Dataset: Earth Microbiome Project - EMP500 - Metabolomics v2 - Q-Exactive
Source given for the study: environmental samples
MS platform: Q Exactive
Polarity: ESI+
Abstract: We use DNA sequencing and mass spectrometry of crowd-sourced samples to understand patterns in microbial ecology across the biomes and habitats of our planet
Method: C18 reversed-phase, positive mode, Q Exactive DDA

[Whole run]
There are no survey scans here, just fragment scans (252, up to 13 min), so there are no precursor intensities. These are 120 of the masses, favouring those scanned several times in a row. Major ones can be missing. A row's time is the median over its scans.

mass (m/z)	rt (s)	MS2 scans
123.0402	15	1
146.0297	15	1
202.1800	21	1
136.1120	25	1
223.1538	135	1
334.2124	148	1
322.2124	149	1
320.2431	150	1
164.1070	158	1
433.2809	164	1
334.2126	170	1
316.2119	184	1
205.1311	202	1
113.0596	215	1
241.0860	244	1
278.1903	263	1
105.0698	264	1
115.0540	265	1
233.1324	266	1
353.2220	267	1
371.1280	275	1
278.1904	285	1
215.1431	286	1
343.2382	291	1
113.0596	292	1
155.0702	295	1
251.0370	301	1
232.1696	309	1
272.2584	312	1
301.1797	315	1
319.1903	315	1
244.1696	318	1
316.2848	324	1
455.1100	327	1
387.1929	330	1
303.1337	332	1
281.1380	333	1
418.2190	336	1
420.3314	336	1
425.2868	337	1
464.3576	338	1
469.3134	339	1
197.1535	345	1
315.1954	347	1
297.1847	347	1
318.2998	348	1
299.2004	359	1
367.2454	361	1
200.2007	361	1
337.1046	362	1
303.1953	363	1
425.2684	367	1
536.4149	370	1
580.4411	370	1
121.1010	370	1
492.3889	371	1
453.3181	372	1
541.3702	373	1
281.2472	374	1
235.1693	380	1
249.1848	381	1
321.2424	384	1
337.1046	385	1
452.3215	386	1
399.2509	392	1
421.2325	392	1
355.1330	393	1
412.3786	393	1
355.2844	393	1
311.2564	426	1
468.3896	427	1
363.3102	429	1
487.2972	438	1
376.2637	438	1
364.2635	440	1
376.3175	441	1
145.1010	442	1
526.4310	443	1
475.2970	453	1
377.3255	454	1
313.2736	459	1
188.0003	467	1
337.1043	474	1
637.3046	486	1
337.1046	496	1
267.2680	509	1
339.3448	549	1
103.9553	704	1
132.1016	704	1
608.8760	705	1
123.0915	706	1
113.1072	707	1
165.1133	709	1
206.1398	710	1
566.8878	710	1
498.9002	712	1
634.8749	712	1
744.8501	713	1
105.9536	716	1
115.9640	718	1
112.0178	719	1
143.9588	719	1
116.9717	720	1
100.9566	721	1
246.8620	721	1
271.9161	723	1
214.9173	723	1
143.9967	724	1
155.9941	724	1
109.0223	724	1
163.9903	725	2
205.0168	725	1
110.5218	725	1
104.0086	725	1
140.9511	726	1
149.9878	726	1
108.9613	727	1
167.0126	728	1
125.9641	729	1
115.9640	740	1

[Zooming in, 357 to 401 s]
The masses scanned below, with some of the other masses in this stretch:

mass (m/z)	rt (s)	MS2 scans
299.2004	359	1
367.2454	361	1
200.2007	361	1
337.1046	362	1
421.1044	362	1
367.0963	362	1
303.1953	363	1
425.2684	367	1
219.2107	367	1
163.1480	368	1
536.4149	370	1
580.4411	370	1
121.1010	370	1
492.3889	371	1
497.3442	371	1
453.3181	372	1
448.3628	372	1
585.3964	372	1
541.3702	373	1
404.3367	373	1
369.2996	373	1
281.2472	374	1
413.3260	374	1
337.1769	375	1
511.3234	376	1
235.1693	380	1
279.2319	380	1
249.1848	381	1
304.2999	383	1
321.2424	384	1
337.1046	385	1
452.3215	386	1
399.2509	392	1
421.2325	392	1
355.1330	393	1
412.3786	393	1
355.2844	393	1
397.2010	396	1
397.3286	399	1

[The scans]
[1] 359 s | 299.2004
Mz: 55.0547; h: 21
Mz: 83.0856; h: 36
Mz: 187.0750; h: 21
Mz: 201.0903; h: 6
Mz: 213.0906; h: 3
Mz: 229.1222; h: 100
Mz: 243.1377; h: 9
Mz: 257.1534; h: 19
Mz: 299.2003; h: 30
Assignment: Composition C20H27O2+; not identified further.
Peak assignments:
  55.0547 = C4H7+
  83.0856 = C6H11+
  187.0750 = C12H11O2+
  201.0903 = C13H13O2+ loss of C7H14
  229.1222 = C15H17O2+ loss of C5H10
  243.1377 = C16H19O2+ loss of C4H8
  257.1534 = C17H21O2+ loss of C3H6
  299.2003 = C20H27O2+ precursor

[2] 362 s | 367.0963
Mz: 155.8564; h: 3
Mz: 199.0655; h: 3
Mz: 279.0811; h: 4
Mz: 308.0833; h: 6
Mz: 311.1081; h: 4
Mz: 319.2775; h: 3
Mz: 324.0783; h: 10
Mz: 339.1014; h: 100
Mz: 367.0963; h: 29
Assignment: Losses from the precursor: CO to 339.1014. Candidate ion formulas, none certain: C24H15O4+, score 0.81. If right, neutral C24H14O4, [M+H]+.

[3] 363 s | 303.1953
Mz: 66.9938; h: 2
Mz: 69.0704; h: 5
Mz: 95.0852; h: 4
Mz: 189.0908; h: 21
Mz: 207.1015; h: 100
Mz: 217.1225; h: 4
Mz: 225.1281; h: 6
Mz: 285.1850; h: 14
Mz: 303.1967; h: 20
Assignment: Composition C19H27O3+; not identified further.
Peak assignments:
  69.0704 = C5H9+
  189.0908 = C12H13O2+
  207.1015 = C12H15O3+ loss of C7H12
  217.1225 = C14H17O2+ loss of C5H10O
  225.1281 = C16H17O+
  285.1850 = C19H25O2+ loss of H2O
  303.1967 = C19H27O3+ precursor

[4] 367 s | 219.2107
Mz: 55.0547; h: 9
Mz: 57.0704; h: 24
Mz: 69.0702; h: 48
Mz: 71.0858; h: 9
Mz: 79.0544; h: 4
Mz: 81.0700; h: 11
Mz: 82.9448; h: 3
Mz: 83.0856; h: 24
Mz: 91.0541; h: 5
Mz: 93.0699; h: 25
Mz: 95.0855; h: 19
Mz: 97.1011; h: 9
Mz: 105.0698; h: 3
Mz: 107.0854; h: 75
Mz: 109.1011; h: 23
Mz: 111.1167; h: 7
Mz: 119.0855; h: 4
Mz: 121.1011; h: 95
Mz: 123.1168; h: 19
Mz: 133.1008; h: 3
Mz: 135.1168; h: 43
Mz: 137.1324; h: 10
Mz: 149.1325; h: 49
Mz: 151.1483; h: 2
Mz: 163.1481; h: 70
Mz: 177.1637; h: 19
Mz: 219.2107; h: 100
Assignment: Composition C16H27+; not identified further.
Peak assignments:
  55.0547 = C4H7+
  57.0704 = C4H9+
  69.0702 = C5H9+
  71.0858 = C5H11+
  79.0544 = C6H7+
  81.0700 = C6H9+
  83.0856 = C6H11+
  91.0541 = C7H7+
  93.0699 = C7H9+
  95.0855 = C7H11+
  97.1011 = C7H13+
  107.0854 = C8H11+
  109.1011 = C8H13+
  111.1167 = C8H15+
  119.0855 = C9H11+
  121.1011 = C9H13+ loss of C7H14
  123.1168 = C9H15+ loss of C7H12
  135.1168 = C10H15+ loss of C6H12
  137.1324 = C10H17+ loss of C6H10
  149.1325 = C11H17+ loss of C5H10
  163.1481 = C12H19+ loss of C4H8
  177.1637 = C13H21+ loss of C3H6
  219.2107 = C16H27+ precursor

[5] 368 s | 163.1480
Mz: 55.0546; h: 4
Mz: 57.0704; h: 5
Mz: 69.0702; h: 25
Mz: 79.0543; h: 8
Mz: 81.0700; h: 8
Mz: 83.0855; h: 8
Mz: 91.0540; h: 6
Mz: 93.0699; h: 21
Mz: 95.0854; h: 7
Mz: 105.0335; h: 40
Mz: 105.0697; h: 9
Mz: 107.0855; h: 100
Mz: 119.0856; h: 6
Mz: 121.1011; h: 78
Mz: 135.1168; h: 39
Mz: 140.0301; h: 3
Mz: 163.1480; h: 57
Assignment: Composition C12H19+; not identified further.
Peak assignments:
  57.0704 = C4H9+
  69.0702 = C5H9+ loss of C7H10
  79.0543 = C6H7+ loss of C6H12
  81.0700 = C6H9+ loss of C6H10
  83.0855 = C6H11+ loss of C6H8
  91.0540 = C7H7+ loss of C5H12
  93.0699 = C7H9+ loss of C5H10
  95.0854 = C7H11+ loss of C5H8
  105.0697 = C8H9+ loss of C4H10
  107.0855 = C8H11+ loss of C4H8
  119.0856 = C9H11+ loss of C3H8
  121.1011 = C9H13+ loss of C3H6
  135.1168 = C10H15+ loss of C2H4
  163.1480 = C12H19+ precursor

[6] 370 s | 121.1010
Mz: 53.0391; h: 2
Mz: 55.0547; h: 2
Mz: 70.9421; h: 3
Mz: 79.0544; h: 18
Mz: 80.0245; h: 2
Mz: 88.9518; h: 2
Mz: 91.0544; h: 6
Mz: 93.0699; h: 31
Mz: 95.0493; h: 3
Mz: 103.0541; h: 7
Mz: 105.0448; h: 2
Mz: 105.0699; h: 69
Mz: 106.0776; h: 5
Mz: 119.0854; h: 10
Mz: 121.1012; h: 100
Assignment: Composition C9H13+; not identified further. Class: Benzene and substituted derivatives.
Peak assignments:
  79.0544 = C6H7+ loss of C3H6
  91.0544 = C7H7+ loss of C2H6
  93.0699 = C7H9+ loss of C2H4
  105.0699 = C8H9+ loss of CH4
  121.1012 = C9H13+ precursor

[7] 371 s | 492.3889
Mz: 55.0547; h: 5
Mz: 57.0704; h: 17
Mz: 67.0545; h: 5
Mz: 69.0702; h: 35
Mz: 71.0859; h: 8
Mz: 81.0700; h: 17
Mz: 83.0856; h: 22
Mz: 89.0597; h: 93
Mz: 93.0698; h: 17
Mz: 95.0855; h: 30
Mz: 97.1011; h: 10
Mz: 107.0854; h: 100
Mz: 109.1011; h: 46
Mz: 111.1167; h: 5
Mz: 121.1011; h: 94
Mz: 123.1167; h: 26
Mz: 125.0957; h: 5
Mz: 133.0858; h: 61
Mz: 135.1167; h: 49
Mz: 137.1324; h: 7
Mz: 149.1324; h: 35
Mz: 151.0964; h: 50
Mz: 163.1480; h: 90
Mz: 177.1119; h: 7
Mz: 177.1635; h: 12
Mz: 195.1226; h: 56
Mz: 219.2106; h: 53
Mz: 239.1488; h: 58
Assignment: Likely formula C26H50O7 ([M+NH4]+, ion C26H54NO7+).
Peak assignments:
  55.0547 = C4H7+
  57.0704 = C4H9+
  67.0545 = C5H7+
  69.0702 = C5H9+
  71.0859 = C5H11+
  81.0700 = C6H9+
  83.0856 = C6H11+
  93.0698 = C7H9+
  95.0855 = C7H11+
  97.1011 = C7H13+
  107.0854 = C8H11+
  109.1011 = C8H13+
  111.1167 = C8H15+
  121.1011 = C9H13+
  123.1167 = C9H15+
  125.0957 = C8H13O+
  135.1167 = C10H15+
  137.1324 = C10H17+
  149.1324 = C11H17+
  151.0964 = C6H15O4+
  163.1480 = C12H19+
  177.1635 = C13H21+
  195.1226 = C8H19O5+
  219.2106 = C16H27+
  239.1488 = C10H23O6+

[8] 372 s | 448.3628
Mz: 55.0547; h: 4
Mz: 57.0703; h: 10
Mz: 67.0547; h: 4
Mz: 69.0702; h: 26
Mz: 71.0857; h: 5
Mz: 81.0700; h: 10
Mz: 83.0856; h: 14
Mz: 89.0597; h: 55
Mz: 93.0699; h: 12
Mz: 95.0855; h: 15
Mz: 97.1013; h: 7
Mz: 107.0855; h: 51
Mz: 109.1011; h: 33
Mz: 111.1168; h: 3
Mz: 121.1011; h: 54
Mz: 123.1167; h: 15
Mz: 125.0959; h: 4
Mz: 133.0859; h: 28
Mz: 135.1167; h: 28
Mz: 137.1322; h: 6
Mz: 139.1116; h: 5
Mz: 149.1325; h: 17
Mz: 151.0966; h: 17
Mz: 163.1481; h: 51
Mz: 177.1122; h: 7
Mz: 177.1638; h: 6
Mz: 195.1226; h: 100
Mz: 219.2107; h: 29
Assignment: Likely formula C24H46O6 ([M+NH4]+, ion C24H50NO6+).
Peak assignments:
  55.0547 = C4H7+
  57.0703 = C4H9+
  67.0547 = C5H7+
  69.0702 = C5H9+
  71.0857 = C5H11+
  81.0700 = C6H9+
  83.0856 = C6H11+
  93.0699 = C7H9+
  95.0855 = C7H11+
  97.1013 = C7H13+
  107.0855 = C8H11+
  109.1011 = C8H13+
  121.1011 = C9H13+
  123.1167 = C9H15+
  135.1167 = C10H15+
  137.1322 = C10H17+
  139.1116 = C9H15O+
  149.1325 = C11H17+
  151.0966 = C6H15O4+
  163.1481 = C12H19+
  177.1638 = C13H21+
  195.1226 = C8H19O5+
  219.2107 = C16H27+

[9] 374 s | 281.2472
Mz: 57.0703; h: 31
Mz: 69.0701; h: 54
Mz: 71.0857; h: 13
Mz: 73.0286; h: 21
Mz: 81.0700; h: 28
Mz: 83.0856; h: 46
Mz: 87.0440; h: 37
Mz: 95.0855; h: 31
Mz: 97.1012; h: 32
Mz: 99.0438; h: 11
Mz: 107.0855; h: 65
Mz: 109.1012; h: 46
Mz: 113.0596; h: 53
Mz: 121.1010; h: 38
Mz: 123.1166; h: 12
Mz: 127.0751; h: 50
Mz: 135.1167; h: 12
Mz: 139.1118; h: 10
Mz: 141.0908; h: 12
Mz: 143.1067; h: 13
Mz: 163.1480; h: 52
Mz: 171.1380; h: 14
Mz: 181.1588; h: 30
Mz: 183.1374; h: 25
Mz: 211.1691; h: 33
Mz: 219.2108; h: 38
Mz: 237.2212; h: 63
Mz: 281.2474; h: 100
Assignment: Composition C18H33O2+; not identified further.
Peak assignments:
  57.0703 = C4H9+
  69.0701 = C5H9+
  71.0857 = C5H11+
  73.0286 = C3H5O2+
  81.0700 = C6H9+
  83.0856 = C6H11+
  87.0440 = C4H7O2+
  95.0855 = C7H11+
  97.1012 = C7H13+
  99.0438 = C5H7O2+
  107.0855 = C8H11+
  109.1012 = C8H13+
  113.0596 = C6H9O2+
  121.1010 = C9H13+
  123.1166 = C9H15+
  127.0751 = C7H11O2+
  135.1167 = C10H15+
  139.1118 = C9H15O+
  141.0908 = C8H13O2+
  143.1067 = C8H15O2+
  163.1480 = C12H19+
  171.1380 = C10H19O2+
  181.1588 = C12H21O+
  183.1374 = C11H19O2+ loss of C7H14
  211.1691 = C13H23O2+ loss of C5H10
  219.2108 = C16H27+ loss of C2H6O2
  237.2212 = C16H29O+ loss of C2H4O
  281.2474 = C18H33O2+ precursor

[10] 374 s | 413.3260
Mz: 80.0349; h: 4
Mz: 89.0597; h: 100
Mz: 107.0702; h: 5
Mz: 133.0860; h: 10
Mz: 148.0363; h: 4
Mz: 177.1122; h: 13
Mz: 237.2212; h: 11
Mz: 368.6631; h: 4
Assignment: Composition C24H45O5+; not identified further.
Peak assignments:
  107.0702 = C4H11O3+
  237.2212 = C16H29O+

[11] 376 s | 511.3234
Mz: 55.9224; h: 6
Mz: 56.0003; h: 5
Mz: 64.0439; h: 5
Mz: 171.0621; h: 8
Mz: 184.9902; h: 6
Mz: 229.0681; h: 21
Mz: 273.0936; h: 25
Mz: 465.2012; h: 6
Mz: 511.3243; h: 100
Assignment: Best ion formula, uncertain: C26H48NaO8+.
Peak assignments:
  171.0621 = C6H12NaO4+
  229.0681 = C8H14NaO6+
  273.0936 = C10H18NaO7+
  511.3243 = C26H48NaO8+ precursor

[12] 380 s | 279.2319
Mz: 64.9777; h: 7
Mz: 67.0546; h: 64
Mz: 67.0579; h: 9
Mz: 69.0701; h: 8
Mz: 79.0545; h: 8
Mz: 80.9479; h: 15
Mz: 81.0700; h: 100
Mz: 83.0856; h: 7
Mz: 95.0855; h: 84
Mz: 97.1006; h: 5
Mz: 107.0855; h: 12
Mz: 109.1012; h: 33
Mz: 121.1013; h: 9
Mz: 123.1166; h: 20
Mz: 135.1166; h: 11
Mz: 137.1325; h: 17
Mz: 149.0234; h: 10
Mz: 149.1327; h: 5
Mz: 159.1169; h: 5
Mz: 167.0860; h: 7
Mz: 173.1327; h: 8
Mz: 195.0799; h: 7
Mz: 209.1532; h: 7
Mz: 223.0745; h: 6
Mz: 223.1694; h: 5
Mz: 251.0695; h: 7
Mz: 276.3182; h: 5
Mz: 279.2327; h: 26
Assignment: Composition C18H31O2+; not identified further. Class: Fatty Acyls.
Peak assignments:
  67.0546 = C5H7+
  69.0701 = C5H9+
  79.0545 = C6H7+
  81.0700 = C6H9+
  83.0856 = C6H11+
  95.0855 = C7H11+
  97.1006 = C7H13+
  107.0855 = C8H11+
  109.1012 = C8H13+
  121.1013 = C9H13+
  123.1166 = C9H15+
  135.1166 = C10H15+
  137.1325 = C10H17+
  149.1327 = C11H17+
  209.1532 = C13H21O2+ loss of C5H10
  223.1694 = C14H23O2+ loss of C4H8
  279.2327 = C18H31O2+ precursor

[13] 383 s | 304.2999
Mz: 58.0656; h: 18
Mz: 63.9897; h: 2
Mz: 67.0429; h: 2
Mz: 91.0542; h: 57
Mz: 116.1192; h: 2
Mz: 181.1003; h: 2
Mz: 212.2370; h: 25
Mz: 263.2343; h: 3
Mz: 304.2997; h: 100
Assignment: Benzododecinium, CCCCCCCCCCCC[N+](C)(C)Cc1ccccc1 or a close isomer (C21H38N, [M]+). Class: Benzene and substituted derivatives.
Peak assignments:
  58.0656 = C3H8N+
  91.0542 = C7H7+
  212.2370 = C14H30N+ loss of C7H8
  304.2997 = C21H38N+ precursor

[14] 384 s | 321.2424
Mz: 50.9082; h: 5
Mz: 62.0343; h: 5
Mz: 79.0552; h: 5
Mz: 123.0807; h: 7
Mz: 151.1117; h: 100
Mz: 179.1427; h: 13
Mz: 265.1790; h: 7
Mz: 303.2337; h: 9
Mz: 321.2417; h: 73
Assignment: Composition C20H33O3+; not identified further.
Peak assignments:
  79.0552 = C6H7+
  123.0807 = C8H11O+
  151.1117 = C10H15O+
  179.1427 = C12H19O+
  265.1790 = C16H25O3+ loss of C4H8
  321.2417 = C20H33O3+ precursor

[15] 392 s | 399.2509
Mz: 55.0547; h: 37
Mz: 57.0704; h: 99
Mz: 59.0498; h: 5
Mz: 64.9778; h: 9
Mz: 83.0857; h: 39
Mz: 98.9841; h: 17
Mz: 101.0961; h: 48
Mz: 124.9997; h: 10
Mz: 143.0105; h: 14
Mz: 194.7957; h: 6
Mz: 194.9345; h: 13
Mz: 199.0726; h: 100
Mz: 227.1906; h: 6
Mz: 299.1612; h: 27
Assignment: Tri(butoxyethyl)phosphate, CCCCOCCOP(=O)(OCCOCCCC)OCCOCCCC; C18H39O7P, [M+H]+. No standard was run. Class: Organic phosphoric acids and derivatives.
Peak assignments:
  55.0547 = C4H7+
  57.0704 = C4H9+ (piece *CCCC)
  59.0498 = C3H7O+
  83.0857 = C6H11+
  98.9841 = H4O4P+
  101.0961 = C6H13O+ (piece *CCOCCCC)
  124.9997 = C2H6O4P+
  143.0105 = C2H8O5P+
  199.0726 = C6H16O5P+
  299.1612 = C12H28O6P+ (piece *OP(=O)(OCCOCCCC)OCCOCCCC)
Candidates for C18H39O7P [M+H]+, with the chance of each:
  97% Tri(butoxyethyl)phosphate, CCCCOCCOP(=O)(OCCOCCCC)OCCOCCCC
  3% other

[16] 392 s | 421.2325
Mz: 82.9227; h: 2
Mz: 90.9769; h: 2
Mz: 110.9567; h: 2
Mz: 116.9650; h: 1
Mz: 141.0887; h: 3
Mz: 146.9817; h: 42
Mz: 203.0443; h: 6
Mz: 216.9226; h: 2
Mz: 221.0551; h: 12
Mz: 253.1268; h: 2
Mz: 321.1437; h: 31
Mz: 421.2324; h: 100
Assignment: Elutes with scan 15, and the two masses fit one molecule, C18H39O7P, as [M+H]+ there and [M+Na]+ here. So this ion is probably C18H39NaO7P+.
Peak assignments:
  141.0887 = C6H14NaO2+
  146.9817 = C2H5NaO4P+
  203.0443 = C6H13NaO4P+
  221.0551 = C6H15NaO5P+
  321.1437 = C12H27NaO6P+
  421.2324 = C18H39NaO7P+ precursor
Candidates for C18H39O7P [M+Na]+, with the chance of each:
  17% Tri(butoxyethyl)phosphate, CCCCOCCOP(=O)(OCCOCCCC)OCCOCCCC
  83% other

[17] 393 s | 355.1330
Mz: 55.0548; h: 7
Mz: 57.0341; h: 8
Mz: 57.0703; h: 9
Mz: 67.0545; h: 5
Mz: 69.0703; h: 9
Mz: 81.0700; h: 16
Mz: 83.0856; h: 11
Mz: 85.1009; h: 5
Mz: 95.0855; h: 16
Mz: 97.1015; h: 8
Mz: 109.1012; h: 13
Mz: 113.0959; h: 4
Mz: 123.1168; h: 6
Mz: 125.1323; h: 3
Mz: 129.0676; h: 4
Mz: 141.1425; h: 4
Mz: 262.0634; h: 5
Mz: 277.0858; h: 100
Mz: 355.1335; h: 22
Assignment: Level 4: C24H19O3+.
Peak assignments:
  55.0548 = C4H7+
  57.0341 = C3H5O+
  57.0703 = C4H9+
  67.0545 = C5H7+
  69.0703 = C5H9+
  81.0700 = C6H9+
  277.0858 = C18H13O3+ loss of C6H6
  355.1335 = C24H19O3+ precursor

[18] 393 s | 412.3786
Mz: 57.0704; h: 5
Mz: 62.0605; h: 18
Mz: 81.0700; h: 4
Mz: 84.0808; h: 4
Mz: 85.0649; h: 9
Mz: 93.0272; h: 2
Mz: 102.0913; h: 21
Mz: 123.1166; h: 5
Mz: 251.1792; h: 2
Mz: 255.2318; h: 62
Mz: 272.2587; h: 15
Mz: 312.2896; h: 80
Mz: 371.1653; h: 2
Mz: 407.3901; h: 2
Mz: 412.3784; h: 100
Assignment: Likely formula C25H49NO3 ([M+H]+, ion C25H50NO3+). Class: Fatty Acyls.
Peak assignments:
  57.0704 = C4H9+
  62.0605 = C2H8NO+
  81.0700 = C6H9+
  84.0808 = C5H10N+
  85.0649 = C5H9O+
  102.0913 = C5H12NO+
  123.1166 = C9H15+
  255.2318 = C16H31O2+
  272.2587 = C16H34NO2+
  312.2896 = C19H38NO2+
  412.3784 = C25H50NO3+ precursor
Candidates for C25H49NO3 [M+H]+, with the chance of each:
  18% CCCCCCCCCCCCCC(=O)OCCN1C(C)(C)CC(O)CC1(C)C (in silico)
  82% other

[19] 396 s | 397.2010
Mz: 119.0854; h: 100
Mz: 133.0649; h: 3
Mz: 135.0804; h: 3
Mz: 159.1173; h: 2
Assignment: Composition C24H29O5+; not identified further.
Peak assignments:
  119.0854 = C9H11+

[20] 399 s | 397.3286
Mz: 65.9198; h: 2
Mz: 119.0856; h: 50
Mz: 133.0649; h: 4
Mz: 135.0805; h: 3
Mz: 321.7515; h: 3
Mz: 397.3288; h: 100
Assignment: By mass alone: 135.0805 C9H11O+, 119.0856 C9H11+. Candidate ion formulas, none certain: C22H46NaO4+, score 0.12.

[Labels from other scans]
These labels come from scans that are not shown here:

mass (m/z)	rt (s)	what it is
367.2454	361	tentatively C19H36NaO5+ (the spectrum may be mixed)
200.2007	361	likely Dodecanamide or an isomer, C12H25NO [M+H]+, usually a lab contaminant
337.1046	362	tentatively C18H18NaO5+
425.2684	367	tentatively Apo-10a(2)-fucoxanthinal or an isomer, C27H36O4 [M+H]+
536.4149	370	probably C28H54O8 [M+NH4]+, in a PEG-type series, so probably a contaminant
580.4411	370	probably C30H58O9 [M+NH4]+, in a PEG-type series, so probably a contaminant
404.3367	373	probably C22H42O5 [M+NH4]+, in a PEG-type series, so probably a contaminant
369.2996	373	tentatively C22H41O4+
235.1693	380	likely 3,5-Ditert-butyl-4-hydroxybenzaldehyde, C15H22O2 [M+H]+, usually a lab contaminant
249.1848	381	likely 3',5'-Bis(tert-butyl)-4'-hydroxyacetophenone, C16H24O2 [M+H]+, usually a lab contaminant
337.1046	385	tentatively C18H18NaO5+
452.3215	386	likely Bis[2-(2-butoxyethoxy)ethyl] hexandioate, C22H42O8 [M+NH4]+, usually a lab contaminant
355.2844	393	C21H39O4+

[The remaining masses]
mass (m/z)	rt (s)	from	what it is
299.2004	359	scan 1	C20H27O2+
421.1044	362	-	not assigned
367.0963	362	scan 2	not assigned
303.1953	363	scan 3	C19H27O3+
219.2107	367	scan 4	C16H27+
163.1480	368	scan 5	C12H19+
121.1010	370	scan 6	C9H13+
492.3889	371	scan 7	probably C26H50O7 [M+NH4]+, in a PEG-type series, so probably a contaminant
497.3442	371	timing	probably [M+Na]+ of the molecule that gives 492.3889 (C26H50O7), in a PEG-type series, so probably a contaminant
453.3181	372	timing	probably [M+Na]+ of the molecule that gives 448.3628 (C24H46O6), in a PEG-type series, so probably a contaminant
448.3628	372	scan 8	probably C24H46O6 [M+NH4]+, in a PEG-type series, so probably a contaminant
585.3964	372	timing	probably [M+Na]+ of the molecule that gives 580.4411 (C30H58O9), in a PEG-type series, so probably a contaminant
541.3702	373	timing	probably [M+Na]+ of the molecule that gives 536.4149 (C28H54O8), in a PEG-type series, so probably a contaminant
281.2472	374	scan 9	C18H33O2+
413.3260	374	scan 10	C24H45O5+
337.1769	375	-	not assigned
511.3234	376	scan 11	tentatively C26H48NaO8+
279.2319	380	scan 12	C18H31O2+
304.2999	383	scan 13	Benzododecinium or an isomer, C21H38N [M]+, usually a lab contaminant
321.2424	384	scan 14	C20H33O3+
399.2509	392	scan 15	Tri(butoxyethyl)phosphate, C18H39O7P [M+H]+, usually a lab contaminant
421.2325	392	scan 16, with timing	probably [M+Na]+ of the molecule that gives 399.2509 (Tri(butoxyethyl)phosphate), usually a lab contaminant
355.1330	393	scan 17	C24H19O3+
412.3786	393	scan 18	probably C25H49NO3 [M+H]+
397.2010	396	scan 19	C24H29O5+
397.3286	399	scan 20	not assigned

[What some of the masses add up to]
- At 370 s, 2 masses probably come from one molecule, C28H54O8, in a PEG-type series, so probably a contaminant: 536.4149 [M+NH4]+ and 541.3702 [M+Na]+.
- At 370 s, 2 masses probably come from one molecule, C30H58O9, in a PEG-type series, so probably a contaminant: 580.4411 [M+NH4]+ and 585.3964 [M+Na]+.
- At 371 s, 2 masses probably come from one molecule, C26H50O7, in a PEG-type series, so probably a contaminant: 492.3889 [M+NH4]+ and 497.3442 [M+Na]+.
- At 372 s, 2 masses probably come from one molecule, C24H46O6, in a PEG-type series, so probably a contaminant: 448.3628 [M+NH4]+ and 453.3181 [M+Na]+.
- At 392 s, 2 masses probably come from one molecule, Tri(butoxyethyl)phosphate (C18H39O7P), usually a lab contaminant: 399.2509 [M+H]+ and 421.2325 [M+Na]+.